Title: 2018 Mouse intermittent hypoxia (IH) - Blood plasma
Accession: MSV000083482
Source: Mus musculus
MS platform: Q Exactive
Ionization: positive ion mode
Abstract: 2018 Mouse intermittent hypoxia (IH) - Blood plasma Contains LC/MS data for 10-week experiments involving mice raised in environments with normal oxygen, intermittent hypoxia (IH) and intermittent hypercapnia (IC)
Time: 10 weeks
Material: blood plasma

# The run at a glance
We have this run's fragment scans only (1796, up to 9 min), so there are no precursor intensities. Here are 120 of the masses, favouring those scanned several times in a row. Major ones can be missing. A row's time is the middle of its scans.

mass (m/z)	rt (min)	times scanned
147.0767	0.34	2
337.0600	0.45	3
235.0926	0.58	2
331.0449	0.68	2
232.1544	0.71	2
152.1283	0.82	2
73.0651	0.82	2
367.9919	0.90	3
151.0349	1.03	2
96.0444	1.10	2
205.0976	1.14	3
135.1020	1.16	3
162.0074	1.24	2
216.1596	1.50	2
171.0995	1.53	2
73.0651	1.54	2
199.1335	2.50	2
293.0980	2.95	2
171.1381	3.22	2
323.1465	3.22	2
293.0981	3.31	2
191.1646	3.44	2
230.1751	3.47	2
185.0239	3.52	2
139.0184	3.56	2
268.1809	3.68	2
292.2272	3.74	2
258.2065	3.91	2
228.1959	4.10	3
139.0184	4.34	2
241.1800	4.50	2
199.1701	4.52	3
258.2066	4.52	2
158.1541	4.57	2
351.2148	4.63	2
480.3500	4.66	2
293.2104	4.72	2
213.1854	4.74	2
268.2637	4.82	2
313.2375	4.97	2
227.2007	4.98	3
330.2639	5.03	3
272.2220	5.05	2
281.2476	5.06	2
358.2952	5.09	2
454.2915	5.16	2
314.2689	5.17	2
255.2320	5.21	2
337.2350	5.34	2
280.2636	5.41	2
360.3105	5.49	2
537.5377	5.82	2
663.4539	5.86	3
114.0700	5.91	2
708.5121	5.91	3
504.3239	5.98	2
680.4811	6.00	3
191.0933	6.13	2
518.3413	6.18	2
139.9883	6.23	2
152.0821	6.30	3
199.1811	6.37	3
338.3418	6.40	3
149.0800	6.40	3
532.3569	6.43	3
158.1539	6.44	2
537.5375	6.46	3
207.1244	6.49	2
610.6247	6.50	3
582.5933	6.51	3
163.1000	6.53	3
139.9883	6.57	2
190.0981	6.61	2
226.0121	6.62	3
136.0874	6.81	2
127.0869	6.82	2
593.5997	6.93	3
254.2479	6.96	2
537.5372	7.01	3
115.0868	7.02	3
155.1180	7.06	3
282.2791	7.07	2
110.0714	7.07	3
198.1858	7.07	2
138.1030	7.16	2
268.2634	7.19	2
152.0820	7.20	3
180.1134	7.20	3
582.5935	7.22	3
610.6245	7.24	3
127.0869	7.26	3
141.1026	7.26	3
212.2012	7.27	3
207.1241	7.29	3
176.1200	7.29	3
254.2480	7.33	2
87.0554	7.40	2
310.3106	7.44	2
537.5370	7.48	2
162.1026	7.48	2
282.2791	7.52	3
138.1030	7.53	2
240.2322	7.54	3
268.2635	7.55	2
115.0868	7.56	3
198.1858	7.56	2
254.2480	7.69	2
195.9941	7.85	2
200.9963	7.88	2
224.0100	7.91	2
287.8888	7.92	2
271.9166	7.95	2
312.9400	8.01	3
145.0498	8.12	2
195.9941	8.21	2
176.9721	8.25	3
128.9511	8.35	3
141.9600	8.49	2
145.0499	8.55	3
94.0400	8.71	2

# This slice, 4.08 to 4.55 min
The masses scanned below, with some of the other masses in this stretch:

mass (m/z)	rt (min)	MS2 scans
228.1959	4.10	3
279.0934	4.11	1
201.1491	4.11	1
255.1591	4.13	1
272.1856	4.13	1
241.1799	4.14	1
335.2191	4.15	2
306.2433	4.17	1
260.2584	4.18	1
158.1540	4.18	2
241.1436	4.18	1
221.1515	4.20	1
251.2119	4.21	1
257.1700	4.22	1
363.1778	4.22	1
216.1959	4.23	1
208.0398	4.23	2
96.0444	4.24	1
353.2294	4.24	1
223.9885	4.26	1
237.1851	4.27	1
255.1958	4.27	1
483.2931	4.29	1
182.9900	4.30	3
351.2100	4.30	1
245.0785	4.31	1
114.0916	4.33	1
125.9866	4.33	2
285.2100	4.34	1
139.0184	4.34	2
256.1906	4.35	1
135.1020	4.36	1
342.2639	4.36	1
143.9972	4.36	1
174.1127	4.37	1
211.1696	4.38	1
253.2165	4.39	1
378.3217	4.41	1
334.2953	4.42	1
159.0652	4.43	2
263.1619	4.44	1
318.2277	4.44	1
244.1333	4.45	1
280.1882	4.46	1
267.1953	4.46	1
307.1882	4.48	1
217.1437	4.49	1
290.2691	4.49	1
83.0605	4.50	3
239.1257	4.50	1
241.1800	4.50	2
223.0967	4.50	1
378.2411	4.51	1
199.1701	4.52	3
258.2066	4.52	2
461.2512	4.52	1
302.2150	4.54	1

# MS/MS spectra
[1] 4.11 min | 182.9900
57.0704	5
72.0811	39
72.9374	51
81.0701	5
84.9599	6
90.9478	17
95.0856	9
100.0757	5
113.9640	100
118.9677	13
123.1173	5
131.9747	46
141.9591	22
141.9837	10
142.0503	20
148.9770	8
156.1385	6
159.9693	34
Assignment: Likely inorganic or metal-containing ion. A better scan would help confirm this.

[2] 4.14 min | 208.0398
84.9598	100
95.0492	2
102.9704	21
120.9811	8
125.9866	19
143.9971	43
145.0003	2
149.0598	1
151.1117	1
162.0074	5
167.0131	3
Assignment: Probably not a sample metabolite as such: calcium adduct ion, CaC7H10N3O2+.

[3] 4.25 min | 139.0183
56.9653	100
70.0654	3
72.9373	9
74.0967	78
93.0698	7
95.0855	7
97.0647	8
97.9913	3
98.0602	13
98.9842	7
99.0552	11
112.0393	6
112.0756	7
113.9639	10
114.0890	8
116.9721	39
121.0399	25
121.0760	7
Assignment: Unknown.

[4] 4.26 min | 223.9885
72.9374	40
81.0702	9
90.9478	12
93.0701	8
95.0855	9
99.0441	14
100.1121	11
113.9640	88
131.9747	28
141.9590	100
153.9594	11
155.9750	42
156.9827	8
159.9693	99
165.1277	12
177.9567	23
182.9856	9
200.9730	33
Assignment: Likely inorganic or metal-containing ion.

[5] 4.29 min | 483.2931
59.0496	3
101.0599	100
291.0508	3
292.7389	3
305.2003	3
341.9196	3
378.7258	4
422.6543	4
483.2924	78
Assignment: By mass alone: 101.0599 C5H9O2+. Formula candidates: C24H44NaO8+, score 0.14.

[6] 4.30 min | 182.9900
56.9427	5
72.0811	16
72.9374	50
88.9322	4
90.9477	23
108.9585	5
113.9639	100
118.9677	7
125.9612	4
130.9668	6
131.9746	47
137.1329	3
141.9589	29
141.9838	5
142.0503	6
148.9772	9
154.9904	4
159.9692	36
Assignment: Likely inorganic or metal-containing ion.

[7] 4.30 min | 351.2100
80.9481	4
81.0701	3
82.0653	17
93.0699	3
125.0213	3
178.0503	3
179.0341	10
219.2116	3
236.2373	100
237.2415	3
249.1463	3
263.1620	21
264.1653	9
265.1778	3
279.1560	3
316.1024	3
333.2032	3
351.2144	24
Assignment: Formula candidates: C19H31N2O2S+, score 0.81. If right, neutral C19H30N2O2S, [M+H]+. Assuming C19H31N2O2S+: assigned product ions: 236.2373 C16H30N+, 82.0653 C5H8N+.

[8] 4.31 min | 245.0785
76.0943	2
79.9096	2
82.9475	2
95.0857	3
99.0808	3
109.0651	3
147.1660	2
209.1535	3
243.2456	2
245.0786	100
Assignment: Tentative composition C12H14NaO4+. A better scan would help confirm this.

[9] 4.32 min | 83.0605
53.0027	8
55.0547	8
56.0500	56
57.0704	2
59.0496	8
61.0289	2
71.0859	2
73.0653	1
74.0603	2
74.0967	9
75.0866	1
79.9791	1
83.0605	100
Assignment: Tentatively Fomepizole, Cc1cn[nH]c1 (C4H6N2, [M+H]+). Likely class: Azoles.
Peaks: m/z 56.0500 C3H6N+ loss of HCN; m/z 83.0605 C4H7N2+ precursor
Chance of each structure for C4H6N2 [M+H]+: 0.62 Fomepizole, Cc1cn[nH]c1; 0.06 4-methylimidazole, Cc1cnc[nH]1; 0.32 other

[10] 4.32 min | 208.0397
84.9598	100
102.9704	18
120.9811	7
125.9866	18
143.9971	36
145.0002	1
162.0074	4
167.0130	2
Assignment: Probably not a sample metabolite as such: calcium adduct ion, CaC7H10N3O2+.

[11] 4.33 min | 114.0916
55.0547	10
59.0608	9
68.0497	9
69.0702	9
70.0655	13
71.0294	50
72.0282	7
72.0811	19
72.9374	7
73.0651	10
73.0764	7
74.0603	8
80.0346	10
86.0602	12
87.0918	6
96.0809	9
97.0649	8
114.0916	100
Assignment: C6H12NO+; most likely C6H11NO as [M+H]+. No structure assigned.
Peaks: m/z 55.0547 C4H7+ loss of C2H5NO; m/z 68.0497 C4H6N+ loss of C2H6O; m/z 69.0702 C5H9+ loss of CH3NO; m/z 70.0655 C4H8N+ loss of C2H4O; m/z 72.0811 C4H10N+ loss of C2H2O; m/z 73.0651 C4H9O+ loss of C2H3N; m/z 74.0603 C3H8NO+ loss of C3H4; m/z 86.0602 C4H8NO+ loss of C2H4; m/z 96.0809 C6H10N+ loss of H2O; m/z 97.0649 C6H9O+ loss of NH3; m/z 114.0916 C6H12NO+ precursor

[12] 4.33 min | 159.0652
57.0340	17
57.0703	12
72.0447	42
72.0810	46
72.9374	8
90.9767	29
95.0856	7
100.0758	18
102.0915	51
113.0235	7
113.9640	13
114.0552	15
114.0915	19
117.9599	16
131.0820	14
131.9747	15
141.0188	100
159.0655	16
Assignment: Tentative composition C7H11O4+. The call may need more than this one scan. Some main peaks are unassigned, so the spectrum may be mixed.

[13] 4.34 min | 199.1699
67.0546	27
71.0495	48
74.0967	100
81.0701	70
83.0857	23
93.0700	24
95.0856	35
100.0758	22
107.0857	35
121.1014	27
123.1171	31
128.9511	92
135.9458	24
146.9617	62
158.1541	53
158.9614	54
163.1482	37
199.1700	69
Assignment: Ion formula C12H23O2+; adduct and structure open.

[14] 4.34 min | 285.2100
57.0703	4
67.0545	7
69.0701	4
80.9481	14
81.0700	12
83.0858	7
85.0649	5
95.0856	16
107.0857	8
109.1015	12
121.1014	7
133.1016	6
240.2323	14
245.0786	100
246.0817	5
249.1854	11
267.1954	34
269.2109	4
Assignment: By mass alone: 121.1014 C9H13+, 109.1015 C8H13+, 107.0857 C8H11+, 95.0856 C7H11+, 83.0858 C6H11+, 81.0700 C6H9+, 67.0545 C5H7+.

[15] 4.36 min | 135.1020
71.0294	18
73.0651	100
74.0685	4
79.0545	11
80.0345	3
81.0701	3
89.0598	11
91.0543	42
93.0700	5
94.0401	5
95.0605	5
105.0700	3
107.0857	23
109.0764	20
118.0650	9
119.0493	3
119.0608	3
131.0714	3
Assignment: Ion formula C6H15O3+; adduct and structure open. A better scan would help confirm this.

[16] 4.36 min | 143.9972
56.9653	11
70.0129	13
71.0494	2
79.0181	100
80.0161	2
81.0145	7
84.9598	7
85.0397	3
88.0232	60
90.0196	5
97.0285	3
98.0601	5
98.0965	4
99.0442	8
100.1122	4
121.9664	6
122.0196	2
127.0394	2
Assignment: By mass alone: 79.0181 C5H3O+.

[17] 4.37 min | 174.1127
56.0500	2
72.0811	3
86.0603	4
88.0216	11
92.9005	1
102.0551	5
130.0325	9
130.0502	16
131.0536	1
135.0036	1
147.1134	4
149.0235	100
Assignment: C8H16NO3+; most likely C8H15NO3 as [M+H]+. No structure assigned. Some main peaks are unassigned, so the spectrum may be mixed.

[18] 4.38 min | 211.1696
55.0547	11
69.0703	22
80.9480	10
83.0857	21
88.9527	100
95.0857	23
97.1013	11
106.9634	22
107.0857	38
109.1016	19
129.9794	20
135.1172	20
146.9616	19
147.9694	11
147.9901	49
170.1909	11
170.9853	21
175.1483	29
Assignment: Ion formula C13H23O2+; adduct and structure open. Some main peaks are unassigned, so the spectrum may be mixed.

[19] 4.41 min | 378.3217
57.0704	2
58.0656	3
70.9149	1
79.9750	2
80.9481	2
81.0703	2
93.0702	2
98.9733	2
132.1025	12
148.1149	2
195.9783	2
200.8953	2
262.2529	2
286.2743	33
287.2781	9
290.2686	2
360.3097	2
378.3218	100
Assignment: Tentative composition C20H44NO5+.
Peaks: m/z 57.0704 C4H9+; m/z 58.0656 C3H8N+; m/z 81.0703 C6H9+; m/z 93.0702 C7H9+; m/z 132.1025 C6H14NO2+; m/z 262.2529 C18H32N+; m/z 286.2743 C17H36NO2+ loss of C3H8O3; m/z 290.2686 C16H36NO3+ loss of C4H8O2; m/z 378.3218 C20H44NO5+ precursor

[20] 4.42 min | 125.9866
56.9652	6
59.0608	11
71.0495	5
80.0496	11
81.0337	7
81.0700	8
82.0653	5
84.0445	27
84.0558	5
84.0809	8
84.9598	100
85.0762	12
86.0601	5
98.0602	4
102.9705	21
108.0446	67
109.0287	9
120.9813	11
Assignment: Not annotated.

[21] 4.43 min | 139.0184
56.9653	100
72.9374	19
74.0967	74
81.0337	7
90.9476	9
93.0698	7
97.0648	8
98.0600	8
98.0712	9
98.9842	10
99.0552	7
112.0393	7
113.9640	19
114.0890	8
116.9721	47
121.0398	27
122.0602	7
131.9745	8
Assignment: No annotation.

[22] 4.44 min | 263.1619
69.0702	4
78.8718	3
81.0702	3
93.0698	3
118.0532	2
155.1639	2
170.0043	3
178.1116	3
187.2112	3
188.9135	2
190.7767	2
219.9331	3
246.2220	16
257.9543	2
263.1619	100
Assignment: Ion formula C14H24NaO3+; adduct and structure open. Another ion of the same compound would help confirm this.

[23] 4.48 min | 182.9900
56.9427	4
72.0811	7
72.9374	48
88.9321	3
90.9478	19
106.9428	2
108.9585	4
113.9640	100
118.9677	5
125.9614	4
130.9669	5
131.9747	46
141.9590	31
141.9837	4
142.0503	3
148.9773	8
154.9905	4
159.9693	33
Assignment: Likely inorganic or metal-containing ion.

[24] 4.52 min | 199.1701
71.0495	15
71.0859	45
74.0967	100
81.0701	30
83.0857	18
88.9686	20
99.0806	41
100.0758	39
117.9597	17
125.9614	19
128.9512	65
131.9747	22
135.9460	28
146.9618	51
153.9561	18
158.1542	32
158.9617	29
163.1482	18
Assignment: Ion formula C12H23O2+; adduct and structure open. Some main peaks are unassigned, so the spectrum may be mixed.

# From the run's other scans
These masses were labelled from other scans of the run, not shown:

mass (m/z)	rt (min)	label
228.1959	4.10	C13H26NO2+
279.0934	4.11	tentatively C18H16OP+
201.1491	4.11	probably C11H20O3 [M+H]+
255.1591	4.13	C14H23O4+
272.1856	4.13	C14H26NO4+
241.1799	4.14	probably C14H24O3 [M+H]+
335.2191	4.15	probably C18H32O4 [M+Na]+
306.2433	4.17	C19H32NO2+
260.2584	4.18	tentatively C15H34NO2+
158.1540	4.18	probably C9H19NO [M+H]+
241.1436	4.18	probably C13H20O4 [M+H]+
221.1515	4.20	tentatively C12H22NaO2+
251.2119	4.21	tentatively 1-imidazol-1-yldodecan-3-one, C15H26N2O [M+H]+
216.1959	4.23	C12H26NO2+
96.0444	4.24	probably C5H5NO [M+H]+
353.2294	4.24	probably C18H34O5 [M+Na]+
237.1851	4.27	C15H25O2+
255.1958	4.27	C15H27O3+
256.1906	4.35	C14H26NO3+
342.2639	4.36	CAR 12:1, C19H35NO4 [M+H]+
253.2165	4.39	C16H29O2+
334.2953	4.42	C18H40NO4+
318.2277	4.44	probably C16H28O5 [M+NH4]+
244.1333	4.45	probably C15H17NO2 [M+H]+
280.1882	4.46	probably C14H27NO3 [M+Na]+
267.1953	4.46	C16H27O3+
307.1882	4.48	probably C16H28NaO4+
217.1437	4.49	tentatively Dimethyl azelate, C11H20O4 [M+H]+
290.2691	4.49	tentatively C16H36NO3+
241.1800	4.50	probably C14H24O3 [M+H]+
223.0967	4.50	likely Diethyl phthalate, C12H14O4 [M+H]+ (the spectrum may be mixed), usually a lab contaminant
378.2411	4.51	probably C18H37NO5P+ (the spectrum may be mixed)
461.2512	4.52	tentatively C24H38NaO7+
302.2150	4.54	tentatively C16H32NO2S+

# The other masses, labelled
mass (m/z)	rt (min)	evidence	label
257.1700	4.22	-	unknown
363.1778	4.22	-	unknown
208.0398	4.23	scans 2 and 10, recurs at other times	probably a calcium adduct ion (perhaps background, or a peak's tail)
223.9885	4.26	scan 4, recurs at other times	probably an inorganic or metal-containing ion (perhaps background, or a peak's tail)
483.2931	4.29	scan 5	unknown
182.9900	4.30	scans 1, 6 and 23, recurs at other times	probably an inorganic or metal-containing ion (perhaps background, or a peak's tail)
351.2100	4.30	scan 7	unknown
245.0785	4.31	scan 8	tentatively C12H14NaO4+
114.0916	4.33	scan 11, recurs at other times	probably C6H11NO [M+H]+ (perhaps background, or a peak's tail)
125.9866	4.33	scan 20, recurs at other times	unknown (perhaps background, or a peak's tail)
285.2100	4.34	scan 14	unknown
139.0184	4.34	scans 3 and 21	unknown
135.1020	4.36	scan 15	probably C6H15O3+
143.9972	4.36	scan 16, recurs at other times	unknown (perhaps background, or a peak's tail)
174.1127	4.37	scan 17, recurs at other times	probably C8H15NO3 [M+H]+ (the spectrum may be mixed) (perhaps background, or a peak's tail)
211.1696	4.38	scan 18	probably C13H23O2+ (the spectrum may be mixed)
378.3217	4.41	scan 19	tentatively C20H44NO5+
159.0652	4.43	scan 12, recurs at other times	tentatively C7H11O4+ (the spectrum may be mixed) (perhaps background, or a peak's tail)
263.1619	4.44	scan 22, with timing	probably [M+Na]+ of the molecule that gives 241.1800 (C14H24O3)
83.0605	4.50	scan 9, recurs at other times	tentatively Fomepizole, C4H6N2 [M+H]+ (perhaps background, or a peak's tail)
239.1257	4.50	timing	probably [M+Na]+ of the molecule that gives 217.1437 (tentatively Dimethyl azelate)
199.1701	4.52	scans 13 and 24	probably C12H23O2+
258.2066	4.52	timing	probably [M+NH4]+ of the molecule that gives 241.1800 (C14H24O3)

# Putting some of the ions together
- At 4.49 min, 2 masses probably come from one molecule, tentatively Dimethyl azelate (C11H20O4): 217.1437 [M+H]+ and 239.1257 [M+Na]+.
- At 4.50 min, 3 masses probably come from one molecule, C14H24O3: 241.1800 [M+H]+, 263.1619 [M+Na]+ and 258.2066 [M+NH4]+.